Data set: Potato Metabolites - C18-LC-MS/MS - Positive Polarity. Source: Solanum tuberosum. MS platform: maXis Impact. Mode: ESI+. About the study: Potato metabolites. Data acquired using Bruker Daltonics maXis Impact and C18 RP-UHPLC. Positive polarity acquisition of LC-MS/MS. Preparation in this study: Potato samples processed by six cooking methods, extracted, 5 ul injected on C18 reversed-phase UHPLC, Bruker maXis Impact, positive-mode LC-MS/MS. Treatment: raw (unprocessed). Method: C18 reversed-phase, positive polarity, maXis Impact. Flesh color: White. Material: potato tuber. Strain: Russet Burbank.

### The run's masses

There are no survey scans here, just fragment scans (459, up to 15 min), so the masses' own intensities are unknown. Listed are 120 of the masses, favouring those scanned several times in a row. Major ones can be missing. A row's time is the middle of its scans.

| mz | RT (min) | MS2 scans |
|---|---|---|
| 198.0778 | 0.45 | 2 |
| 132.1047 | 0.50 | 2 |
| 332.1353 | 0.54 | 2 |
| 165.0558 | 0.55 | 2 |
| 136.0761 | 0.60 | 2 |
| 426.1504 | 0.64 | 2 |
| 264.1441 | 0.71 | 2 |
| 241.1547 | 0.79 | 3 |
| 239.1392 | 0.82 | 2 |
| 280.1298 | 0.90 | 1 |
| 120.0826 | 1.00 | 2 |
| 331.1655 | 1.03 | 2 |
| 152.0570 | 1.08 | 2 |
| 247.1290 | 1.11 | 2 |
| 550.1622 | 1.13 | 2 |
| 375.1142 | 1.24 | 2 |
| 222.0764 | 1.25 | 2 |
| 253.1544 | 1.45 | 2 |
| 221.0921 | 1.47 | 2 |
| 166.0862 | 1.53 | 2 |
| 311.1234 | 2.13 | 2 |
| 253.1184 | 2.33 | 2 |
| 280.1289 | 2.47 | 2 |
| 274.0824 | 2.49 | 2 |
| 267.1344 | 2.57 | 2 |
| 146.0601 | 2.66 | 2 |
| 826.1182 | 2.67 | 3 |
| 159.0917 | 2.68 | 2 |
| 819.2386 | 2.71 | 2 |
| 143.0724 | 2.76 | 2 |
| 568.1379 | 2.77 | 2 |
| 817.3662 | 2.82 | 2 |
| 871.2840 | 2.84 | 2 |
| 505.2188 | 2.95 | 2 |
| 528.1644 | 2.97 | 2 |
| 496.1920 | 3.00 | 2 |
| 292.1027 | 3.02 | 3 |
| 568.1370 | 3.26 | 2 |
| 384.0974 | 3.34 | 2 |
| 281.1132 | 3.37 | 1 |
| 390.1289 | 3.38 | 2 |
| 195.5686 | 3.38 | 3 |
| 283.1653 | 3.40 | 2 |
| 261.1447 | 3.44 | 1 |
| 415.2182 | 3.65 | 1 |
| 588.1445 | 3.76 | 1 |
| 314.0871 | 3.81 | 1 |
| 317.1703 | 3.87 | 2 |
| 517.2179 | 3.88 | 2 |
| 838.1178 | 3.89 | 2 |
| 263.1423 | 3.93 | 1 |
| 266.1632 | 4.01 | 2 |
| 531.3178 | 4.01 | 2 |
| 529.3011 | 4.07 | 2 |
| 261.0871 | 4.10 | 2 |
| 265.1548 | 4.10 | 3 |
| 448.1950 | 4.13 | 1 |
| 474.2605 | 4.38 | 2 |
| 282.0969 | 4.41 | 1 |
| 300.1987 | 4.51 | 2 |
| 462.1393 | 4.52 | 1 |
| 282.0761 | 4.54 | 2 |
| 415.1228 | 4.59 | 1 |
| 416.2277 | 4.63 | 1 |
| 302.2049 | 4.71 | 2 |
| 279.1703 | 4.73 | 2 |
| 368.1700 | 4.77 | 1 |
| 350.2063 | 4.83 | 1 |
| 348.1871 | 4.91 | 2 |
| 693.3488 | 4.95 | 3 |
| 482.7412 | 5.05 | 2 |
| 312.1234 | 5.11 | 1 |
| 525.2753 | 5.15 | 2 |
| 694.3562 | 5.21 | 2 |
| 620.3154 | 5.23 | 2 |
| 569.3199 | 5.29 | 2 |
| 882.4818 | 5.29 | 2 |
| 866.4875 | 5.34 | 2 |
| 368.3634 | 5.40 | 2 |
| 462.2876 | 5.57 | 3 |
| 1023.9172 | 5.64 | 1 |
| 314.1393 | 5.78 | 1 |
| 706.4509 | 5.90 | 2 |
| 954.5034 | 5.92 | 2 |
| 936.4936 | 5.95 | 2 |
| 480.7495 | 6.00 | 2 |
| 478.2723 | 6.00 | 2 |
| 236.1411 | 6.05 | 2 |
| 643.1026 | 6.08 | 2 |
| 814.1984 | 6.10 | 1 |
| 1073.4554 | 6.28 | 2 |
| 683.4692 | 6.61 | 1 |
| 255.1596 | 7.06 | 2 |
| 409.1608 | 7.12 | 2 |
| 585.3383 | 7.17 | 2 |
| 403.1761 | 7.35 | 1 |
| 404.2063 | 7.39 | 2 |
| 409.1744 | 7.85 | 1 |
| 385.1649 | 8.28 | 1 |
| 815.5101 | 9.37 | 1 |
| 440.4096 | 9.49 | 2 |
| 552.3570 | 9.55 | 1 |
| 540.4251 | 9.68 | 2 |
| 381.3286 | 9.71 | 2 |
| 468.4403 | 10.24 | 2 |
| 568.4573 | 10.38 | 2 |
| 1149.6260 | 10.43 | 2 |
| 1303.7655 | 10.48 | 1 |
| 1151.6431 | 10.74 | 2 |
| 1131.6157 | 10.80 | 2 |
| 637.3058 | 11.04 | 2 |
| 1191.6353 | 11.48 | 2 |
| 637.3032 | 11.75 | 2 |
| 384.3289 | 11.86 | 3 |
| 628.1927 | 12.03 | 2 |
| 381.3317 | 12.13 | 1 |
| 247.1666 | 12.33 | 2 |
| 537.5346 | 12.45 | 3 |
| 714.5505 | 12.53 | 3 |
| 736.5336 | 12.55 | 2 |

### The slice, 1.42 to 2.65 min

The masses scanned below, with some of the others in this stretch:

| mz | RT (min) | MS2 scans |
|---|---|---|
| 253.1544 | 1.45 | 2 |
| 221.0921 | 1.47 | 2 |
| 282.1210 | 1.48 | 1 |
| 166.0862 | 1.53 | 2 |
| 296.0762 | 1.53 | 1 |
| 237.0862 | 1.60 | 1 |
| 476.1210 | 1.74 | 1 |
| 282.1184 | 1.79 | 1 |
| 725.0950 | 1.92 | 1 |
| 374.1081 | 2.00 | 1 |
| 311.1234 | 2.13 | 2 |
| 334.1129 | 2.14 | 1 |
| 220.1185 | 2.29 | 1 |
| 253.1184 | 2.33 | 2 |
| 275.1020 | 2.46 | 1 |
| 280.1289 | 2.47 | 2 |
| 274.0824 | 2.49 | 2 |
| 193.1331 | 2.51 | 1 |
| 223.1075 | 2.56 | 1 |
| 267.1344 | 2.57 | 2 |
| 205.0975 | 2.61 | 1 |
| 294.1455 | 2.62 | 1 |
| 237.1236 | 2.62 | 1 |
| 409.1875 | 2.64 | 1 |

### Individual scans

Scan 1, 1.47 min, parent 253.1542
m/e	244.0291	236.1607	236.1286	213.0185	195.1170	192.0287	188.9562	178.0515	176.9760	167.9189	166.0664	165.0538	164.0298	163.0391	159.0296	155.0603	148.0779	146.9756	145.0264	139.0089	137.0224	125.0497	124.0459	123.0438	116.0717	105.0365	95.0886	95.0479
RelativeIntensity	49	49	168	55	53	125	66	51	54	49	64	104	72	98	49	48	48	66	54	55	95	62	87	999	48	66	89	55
Ion C13H21N2O3+, likely [M+H]+ of C13H20N2O3; structure open. Estimated probability 0.77.
Candidates for C13H20N2O3 [M+H]+, with the chance of each:
- N-(4-aminobutyl)-3-(3,4-dihydroxyphenyl)propanimidic acid, NCCCCNC(=O)CCc1ccc(O)c(O)c1, p=0.10
- something else, p=0.90
Annotated peaks:
- m/z 123.0438 C7H7O2+
- m/z 137.0224 C7H5O3+
- m/z 155.0603 C10H7N2+
- m/z 165.0538 C9H9O3+
- m/z 236.1286 C13H18NO3+

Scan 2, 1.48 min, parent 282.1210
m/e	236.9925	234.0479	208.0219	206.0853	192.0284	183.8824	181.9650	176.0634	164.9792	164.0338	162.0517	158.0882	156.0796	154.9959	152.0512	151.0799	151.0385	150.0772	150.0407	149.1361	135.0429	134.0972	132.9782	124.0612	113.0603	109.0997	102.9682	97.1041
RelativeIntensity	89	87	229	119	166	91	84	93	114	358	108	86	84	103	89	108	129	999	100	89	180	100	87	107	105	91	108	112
Tentative composition C11H16N5O4+. This scan alone may not settle the call. Estimated probability 0.72.
Annotated peaks:
- m/z 113.0603 C6H9O2+
- m/z 134.0972 C9H12N+
- m/z 150.0407 C5H4N5O+
- m/z 150.0772 C6H8N5+
- m/z 151.0385 C8H7O3+
- m/z 154.9959 C4HN3O4+•
- m/z 162.0517 C4H8N3O4+
- m/z 164.0338 C8H6NO3+
- m/z 192.0284 C9H6NO4+
- m/z 208.0219 C7H4N4O4+•

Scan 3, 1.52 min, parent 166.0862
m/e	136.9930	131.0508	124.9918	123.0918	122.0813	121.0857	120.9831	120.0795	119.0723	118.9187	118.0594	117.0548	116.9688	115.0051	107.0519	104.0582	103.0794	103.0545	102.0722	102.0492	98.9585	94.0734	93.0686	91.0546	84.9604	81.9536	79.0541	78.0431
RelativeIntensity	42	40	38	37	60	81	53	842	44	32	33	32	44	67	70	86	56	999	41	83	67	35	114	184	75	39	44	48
Ion formula C9H12NO2+; adduct and structure open. This scan alone may not settle the call. Estimated probability 0.96.
Annotated peaks:
- m/z 79.0541 C6H7+
- m/z 91.0546 C7H7+
- m/z 103.0545 C8H7+

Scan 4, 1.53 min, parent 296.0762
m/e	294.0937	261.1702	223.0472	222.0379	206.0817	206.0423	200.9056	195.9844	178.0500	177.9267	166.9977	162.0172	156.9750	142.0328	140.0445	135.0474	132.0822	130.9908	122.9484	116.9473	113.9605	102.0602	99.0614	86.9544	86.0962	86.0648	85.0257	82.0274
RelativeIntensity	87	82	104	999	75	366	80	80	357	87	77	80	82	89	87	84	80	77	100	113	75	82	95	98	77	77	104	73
Fragments with one fitting formula: 140.0445 C5H6N3O2+, 86.0962 C5H12N+.

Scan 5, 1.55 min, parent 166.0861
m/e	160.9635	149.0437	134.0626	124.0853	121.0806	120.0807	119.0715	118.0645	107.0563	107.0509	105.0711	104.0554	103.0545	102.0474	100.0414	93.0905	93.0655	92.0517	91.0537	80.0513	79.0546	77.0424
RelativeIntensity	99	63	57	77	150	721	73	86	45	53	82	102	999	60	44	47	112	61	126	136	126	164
Likely Phenylalanine, NC(Cc1ccccc1)C(=O)O (C9H11NO2, [M+H]+). This scan alone may not settle the call. Estimated probability 0.73.
Candidates for C9H11NO2 [M+H]+, with the chance of each:
- Phenylalanine, NC(Cc1ccccc1)C(=O)O, p=0.73
- 2-amino-2-cyclohepta-2,4,6-trien-1-ylacetic acid, NC(C(=O)O)C1C=CC=CC=C1, p=0.06
- something else, p=0.21
Annotated peaks:
- m/z 79.0546 C6H7+ (*c1ccccc1)
- m/z 91.0537 C7H7+ benzyl/tropylium
- m/z 103.0545 C8H7+
- m/z 118.0645 C8H8N+
- m/z 120.0807 C8H10N+ phenylalanine immonium

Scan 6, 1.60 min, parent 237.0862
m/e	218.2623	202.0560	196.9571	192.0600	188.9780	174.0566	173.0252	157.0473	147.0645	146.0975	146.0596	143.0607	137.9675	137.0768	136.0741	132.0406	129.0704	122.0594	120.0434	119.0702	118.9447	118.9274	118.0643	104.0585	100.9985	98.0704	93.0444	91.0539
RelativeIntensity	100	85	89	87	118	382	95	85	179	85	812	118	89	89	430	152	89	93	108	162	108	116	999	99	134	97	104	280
Likely Formylkynurenine, NC(CC(=O)c1ccccc1NC=O)C(=O)O (C11H12N2O4, [M+H]+). Estimated probability 0.81.
Candidates for C11H12N2O4 [M+H]+, with the chance of each:
- Formylkynurenine, NC(CC(=O)c1ccccc1NC=O)C(=O)O, p=0.81
- 4-(2-aminophenyl)-2-formamido-4-oxobutanoic acid, Nc1ccccc1C(=O)CC(NC=O)C(=O)O, p=0.09
- something else, p=0.10
Annotated peaks:
- m/z 91.0539 C7H7+
- m/z 93.0444 C5H5N2+
- m/z 100.9985 C2HN2O3+
- m/z 118.0643 C8H8N+
- m/z 120.0434 C7H6NO+ (*c1ccccc1NC=O)
- m/z 122.0594 C7H8NO+ (*c1ccccc1NC=O)
- m/z 129.0704 C10H9+
- m/z 143.0607 C9H7N2+
- m/z 146.0596 C9H8NO+

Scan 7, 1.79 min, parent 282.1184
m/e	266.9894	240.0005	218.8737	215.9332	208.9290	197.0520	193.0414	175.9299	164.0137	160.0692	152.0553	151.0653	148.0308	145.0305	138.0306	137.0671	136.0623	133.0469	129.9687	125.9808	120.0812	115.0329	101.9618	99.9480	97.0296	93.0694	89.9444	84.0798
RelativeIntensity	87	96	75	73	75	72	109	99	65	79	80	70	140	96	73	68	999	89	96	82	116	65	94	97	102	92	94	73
Tentative composition C11H16N5O4+. This scan alone may not settle the call. Estimated probability 0.72.
Annotated peaks:
- m/z 84.0798 C5H10N+
- m/z 93.0694 C7H9+
- m/z 120.0812 C8H10N+
- m/z 136.0623 C5H6N5+
- m/z 138.0306 C5H4N3O2+

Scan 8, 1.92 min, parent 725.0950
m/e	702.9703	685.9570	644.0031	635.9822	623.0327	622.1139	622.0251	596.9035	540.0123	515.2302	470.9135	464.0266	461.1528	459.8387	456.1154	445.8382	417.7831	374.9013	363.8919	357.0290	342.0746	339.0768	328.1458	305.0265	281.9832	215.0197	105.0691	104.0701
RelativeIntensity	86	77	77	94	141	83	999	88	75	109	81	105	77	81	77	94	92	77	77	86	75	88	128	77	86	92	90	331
Fragments with one fitting formula: 105.0691 C8H9+, 104.0701 C4H10NO2+.

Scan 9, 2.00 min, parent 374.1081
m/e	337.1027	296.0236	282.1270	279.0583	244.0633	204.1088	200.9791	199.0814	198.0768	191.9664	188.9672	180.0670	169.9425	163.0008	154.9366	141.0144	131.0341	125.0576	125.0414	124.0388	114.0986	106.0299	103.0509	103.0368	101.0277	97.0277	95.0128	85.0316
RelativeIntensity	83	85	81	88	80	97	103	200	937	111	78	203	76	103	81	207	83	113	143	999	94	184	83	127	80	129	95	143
Tentative composition C15H20NO10+. Estimated probability 0.81.
Annotated peaks:
- m/z 95.0128 C5H3O2+
- m/z 97.0277 C5H5O2+
- m/z 124.0388 C6H6NO2+
- m/z 131.0341 C5H7O4+
- m/z 198.0768 C9H12NO4+

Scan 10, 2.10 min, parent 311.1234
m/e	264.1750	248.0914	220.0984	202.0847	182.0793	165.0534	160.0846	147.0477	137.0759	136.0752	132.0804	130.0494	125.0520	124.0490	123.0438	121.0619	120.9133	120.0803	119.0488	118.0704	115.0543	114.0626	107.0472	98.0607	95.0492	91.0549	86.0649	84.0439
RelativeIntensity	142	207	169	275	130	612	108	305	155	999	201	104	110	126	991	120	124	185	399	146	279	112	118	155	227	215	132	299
[M+H]+ of C14H18N2O6; best candidate, uncertain: Glutamyltyrosine, NC(CCC(=O)NC(Cc1ccc(O)cc1)C(=O)O)C(=O)O. Estimated probability 0.54. Class: Carboxylic acids and derivatives.
Candidates for C14H18N2O6 [M+H]+, with the chance of each:
- Glutamyltyrosine, NC(CCC(=O)NC(Cc1ccc(O)cc1)C(=O)O)C(=O)O, p=0.54
- NC(=O)CCC(NC(Cc1ccc(O)cc1)C(=O)O)C(=O)O, p=0.41
- something else, p=0.05
Annotated peaks:
- m/z 84.0439 C4H6NO+
- m/z 91.0549 C7H7+
- m/z 95.0492 C6H7O+
- m/z 98.0607 C5H8NO+
- m/z 115.0543 C9H7+
- m/z 119.0488 C8H7O+
- m/z 120.0803 C8H10N+
- m/z 123.0438 C7H7O2+
- m/z 130.0494 C5H8NO3+
- m/z 132.0804 C9H10N+
- m/z 136.0752 C8H10NO+
- m/z 165.0534 C9H9O3+
- m/z 202.0847 C12H12NO2+
- m/z 248.0914 C13H14NO4+

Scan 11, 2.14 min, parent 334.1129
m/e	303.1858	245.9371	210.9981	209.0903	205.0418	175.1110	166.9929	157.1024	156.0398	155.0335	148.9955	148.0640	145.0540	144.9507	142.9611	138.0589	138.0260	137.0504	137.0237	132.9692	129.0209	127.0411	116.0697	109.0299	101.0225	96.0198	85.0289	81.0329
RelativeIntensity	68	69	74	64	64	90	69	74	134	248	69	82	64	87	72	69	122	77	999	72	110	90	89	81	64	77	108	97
Ion C13H20NO9+, likely [M+NH4]+ of C13H16O9; structure open. This scan alone may not settle the call. Estimated probability 0.89.
Annotated peaks:
- m/z 81.0329 C5H5O+
- m/z 85.0289 C4H5O2+
- m/z 101.0225 C4H5O3+
- m/z 137.0237 C7H5O3+
- m/z 155.0335 C7H7O4+
- m/z 175.1110 C12H15O+

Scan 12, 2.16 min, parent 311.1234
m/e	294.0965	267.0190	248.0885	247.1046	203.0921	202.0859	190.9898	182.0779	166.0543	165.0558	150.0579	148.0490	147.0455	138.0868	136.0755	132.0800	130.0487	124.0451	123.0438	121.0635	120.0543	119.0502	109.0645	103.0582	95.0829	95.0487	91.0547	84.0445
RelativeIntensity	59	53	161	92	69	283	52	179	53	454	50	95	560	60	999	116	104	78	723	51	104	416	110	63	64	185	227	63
Likely Glutamyltyrosine, NC(CCC(=O)NC(Cc1ccc(O)cc1)C(=O)O)C(=O)O (C14H18N2O6, [M+H]+). Estimated probability 0.79. Class: Carboxylic acids and derivatives.
Candidates for C14H18N2O6 [M+H]+, with the chance of each:
- Glutamyltyrosine, NC(CCC(=O)NC(Cc1ccc(O)cc1)C(=O)O)C(=O)O, p=0.79
- something else, p=0.21
Annotated peaks:
- m/z 84.0445 C4H6NO+
- m/z 91.0547 C7H7+ benzyl/tropylium
- m/z 95.0487 C6H7O+ (*c1ccc(O)cc1)
- m/z 109.0645 C7H9O+ (*Cc1ccc(O)cc1)
- m/z 123.0438 C7H7O2+
- m/z 132.0800 C9H10N+
- m/z 136.0755 C8H10NO+ tyrosine immonium
- m/z 202.0859 C12H12NO2+
- m/z 294.0965 C14H16NO6+

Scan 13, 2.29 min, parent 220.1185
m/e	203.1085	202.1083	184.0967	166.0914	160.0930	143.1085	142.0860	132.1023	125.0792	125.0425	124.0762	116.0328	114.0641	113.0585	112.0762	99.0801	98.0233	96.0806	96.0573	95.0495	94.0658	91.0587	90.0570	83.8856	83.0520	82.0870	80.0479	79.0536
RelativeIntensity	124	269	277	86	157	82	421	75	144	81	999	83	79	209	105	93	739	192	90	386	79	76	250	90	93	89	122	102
Likely pantothenic acid, CC(C)(CO)C(O)C(=O)NCCC(=O)O (C9H17NO5, [M+H]+). Estimated probability 0.90. Class: Organooxygen compounds.
Candidates for C9H17NO5 [M+H]+, with the chance of each:
- pantothenic acid, CC(C)(CO)C(O)C(=O)NCCC(=O)O, p=0.90
- something else, p=0.10
Annotated peaks:
- m/z 79.0536 C6H7+
- m/z 94.0658 C6H8N+
- m/z 95.0495 C6H7O+
- m/z 96.0806 C6H10N+
- m/z 98.0233 C4H4NO2+
- m/z 99.0801 C6H11O+
- m/z 112.0762 C6H10NO+
- m/z 124.0762 C7H10NO+
- m/z 132.1023 C6H14NO2+
- m/z 142.0860 C7H12NO2+
- m/z 184.0967 C9H14NO3+
- m/z 202.1083 C9H16NO4+

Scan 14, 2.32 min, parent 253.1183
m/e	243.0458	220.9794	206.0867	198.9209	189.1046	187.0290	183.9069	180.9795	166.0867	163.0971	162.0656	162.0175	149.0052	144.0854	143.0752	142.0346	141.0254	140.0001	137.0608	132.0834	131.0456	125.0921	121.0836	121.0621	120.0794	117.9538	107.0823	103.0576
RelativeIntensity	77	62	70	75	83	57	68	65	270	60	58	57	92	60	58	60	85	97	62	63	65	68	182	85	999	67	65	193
Ion C12H17N2O4+, likely [M+H]+ of C12H16N2O4; structure open.

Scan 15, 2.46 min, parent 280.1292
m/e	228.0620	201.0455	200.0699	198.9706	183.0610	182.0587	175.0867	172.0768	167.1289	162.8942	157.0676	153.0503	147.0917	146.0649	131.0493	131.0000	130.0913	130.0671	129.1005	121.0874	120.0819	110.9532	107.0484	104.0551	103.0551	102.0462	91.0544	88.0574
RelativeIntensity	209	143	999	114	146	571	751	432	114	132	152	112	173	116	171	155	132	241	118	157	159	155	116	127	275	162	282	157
Ion formula C13H18N3O4+; adduct and structure open. This scan alone may not settle the call.

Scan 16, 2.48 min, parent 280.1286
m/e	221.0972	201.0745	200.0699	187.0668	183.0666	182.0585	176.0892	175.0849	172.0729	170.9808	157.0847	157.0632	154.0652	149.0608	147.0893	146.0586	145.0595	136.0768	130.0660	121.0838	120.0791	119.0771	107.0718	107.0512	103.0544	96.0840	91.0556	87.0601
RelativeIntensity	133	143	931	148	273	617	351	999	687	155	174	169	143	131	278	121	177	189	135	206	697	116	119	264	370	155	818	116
[M+H]+ of C13H17N3O4; probably asparaginyl-phenylalanine, NC(=O)CC(N)C(=O)NC(Cc1ccccc1)C(=O)O or a near isomer.

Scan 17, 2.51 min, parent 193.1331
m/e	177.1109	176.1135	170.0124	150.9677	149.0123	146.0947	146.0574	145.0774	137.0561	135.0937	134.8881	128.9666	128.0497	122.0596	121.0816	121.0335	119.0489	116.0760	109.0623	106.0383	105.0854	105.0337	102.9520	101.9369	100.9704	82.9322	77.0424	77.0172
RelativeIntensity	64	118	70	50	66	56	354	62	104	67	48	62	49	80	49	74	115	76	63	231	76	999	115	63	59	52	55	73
Ion C11H17N2O+, likely [M+H]+ of C11H16N2O; structure open. Estimated probability 0.77. Class: Benzene and substituted derivatives.
Candidates for C11H16N2O [M+H]+, with the chance of each:
- Aminobutyl benzamide, NCCCCNC(=O)c1ccccc1, p=0.15
- something else, p=0.85
Annotated peaks:
- m/z 105.0337 C7H5O+
- m/z 119.0489 C8H7O+
- m/z 122.0596 C7H8NO+

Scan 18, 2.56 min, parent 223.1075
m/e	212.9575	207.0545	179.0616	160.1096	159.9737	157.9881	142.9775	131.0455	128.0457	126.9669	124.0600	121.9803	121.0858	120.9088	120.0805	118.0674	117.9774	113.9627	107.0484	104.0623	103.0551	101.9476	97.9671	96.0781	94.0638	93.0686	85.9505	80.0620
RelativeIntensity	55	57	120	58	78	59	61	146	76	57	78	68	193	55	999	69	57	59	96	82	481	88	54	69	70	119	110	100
Ion C11H15N2O3+, likely [M+H]+ of C11H14N2O3; structure open. Estimated probability 0.83. Class: Carboxylic acids and derivatives.
Annotated peaks:
- m/z 103.0551 C8H7+
- m/z 107.0484 C7H7O+
- m/z 120.0805 C8H10N+
- m/z 131.0455 C4H7N2O3+

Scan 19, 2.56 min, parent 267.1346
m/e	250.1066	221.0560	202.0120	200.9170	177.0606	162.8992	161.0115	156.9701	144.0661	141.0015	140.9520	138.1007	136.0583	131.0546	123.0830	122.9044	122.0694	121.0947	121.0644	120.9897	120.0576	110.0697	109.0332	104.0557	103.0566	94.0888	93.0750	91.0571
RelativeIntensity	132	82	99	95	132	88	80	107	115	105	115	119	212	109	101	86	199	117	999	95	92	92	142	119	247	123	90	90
Tentative composition C13H19N2O4+. Some main peaks are unassigned, so the spectrum may be mixed.

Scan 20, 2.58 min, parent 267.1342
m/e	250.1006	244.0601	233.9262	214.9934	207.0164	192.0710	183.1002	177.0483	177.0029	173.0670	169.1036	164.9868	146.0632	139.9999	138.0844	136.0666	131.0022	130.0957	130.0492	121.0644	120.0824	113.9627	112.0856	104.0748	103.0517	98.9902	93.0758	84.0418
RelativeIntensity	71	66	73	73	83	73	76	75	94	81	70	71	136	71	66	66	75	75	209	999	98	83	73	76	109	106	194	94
Ion C13H19N2O4+, likely [M+H]+ of C13H18N2O4; structure open. Estimated probability 0.76.
Candidates for C13H18N2O4 [M+H]+, with the chance of each:
- gamma-glutamyltyramine, NC(CCC(=O)NCCc1ccc(O)cc1)C(=O)O, p=0.15
- NC(=O)CCC(NCCc1ccc(O)cc1)C(=O)O, p=0.14
- CC(NC(=O)CCC(N)C(=O)O)c1ccc(O)cc1 (in silico), p=0.04
- something else, p=0.67
Annotated peaks:
- m/z 121.0644 C8H9O+
- m/z 130.0492 C5H8NO3+
- m/z 183.1002 C10H15O3+

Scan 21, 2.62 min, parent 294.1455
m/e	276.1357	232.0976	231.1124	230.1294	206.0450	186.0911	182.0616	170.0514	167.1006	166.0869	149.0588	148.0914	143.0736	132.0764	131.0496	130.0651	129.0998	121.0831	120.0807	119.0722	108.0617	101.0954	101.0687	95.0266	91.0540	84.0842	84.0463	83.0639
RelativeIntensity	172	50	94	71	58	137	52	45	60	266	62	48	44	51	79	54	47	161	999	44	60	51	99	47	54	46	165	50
[M+H]+ of C14H19N3O4; probably Gln-Phe, NC(=O)CCC(N)C(=O)NC(Cc1ccccc1)C(=O)O or a near isomer. Estimated probability 0.71. Class: Carboxylic acids and derivatives.
Annotated peaks:
- m/z 91.0540 C7H7+
- m/z 101.0954 C6H13O+
- m/z 120.0807 C8H10N+
- m/z 130.0651 C9H8N+
- m/z 131.0496 C9H7O+
- m/z 132.0764 C4H10N3O2+
- m/z 149.0588 C9H9O2+
- m/z 166.0869 C9H12NO2+
- m/z 186.0911 C12H12NO+
- m/z 206.0450 C10H8NO4+
- m/z 230.1294 C13H16N3O+
- m/z 231.1124 C13H15N2O2+
- m/z 232.0976 C13H14NO3+
- m/z 276.1357 C14H18N3O3+

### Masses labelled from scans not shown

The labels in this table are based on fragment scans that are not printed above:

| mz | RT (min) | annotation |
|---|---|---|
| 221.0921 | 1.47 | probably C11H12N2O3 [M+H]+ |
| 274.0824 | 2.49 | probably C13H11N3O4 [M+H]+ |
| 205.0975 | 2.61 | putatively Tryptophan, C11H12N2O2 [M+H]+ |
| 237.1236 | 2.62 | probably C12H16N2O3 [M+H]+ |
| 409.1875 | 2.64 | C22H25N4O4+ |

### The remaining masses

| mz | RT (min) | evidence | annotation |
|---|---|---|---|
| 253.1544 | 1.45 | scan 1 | probably C13H20N2O3 [M+H]+ |
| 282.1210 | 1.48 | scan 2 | tentatively C11H16N5O4+ |
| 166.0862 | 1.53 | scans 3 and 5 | likely Phenylalanine, C9H11NO2 [M+H]+ |
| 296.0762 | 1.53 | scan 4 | unknown |
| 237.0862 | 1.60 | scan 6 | likely Formylkynurenine, C11H12N2O4 [M+H]+ |
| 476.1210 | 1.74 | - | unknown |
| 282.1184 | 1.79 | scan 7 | tentatively C11H16N5O4+ |
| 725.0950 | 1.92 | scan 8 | unknown |
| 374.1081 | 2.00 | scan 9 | tentatively C15H20NO10+ |
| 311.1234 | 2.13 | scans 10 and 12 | likely Glutamyltyrosine, C14H18N2O6 [M+H]+ |
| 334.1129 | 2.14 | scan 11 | probably C13H16O9 [M+NH4]+ |
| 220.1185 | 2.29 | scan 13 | likely pantothenic acid, C9H17NO5 [M+H]+ |
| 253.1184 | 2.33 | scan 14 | probably C12H16N2O4 [M+H]+ |
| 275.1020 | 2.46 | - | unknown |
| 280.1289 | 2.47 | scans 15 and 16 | likely asparaginyl-phenylalanine or an isomer, C13H17N3O4 [M+H]+ |
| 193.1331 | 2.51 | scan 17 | probably C11H16N2O [M+H]+ |
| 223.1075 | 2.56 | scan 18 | probably C11H14N2O3 [M+H]+ |
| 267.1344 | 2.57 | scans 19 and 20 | probably C13H18N2O4 [M+H]+ |
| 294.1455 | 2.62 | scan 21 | likely Gln-Phe or an isomer, C14H19N3O4 [M+H]+ |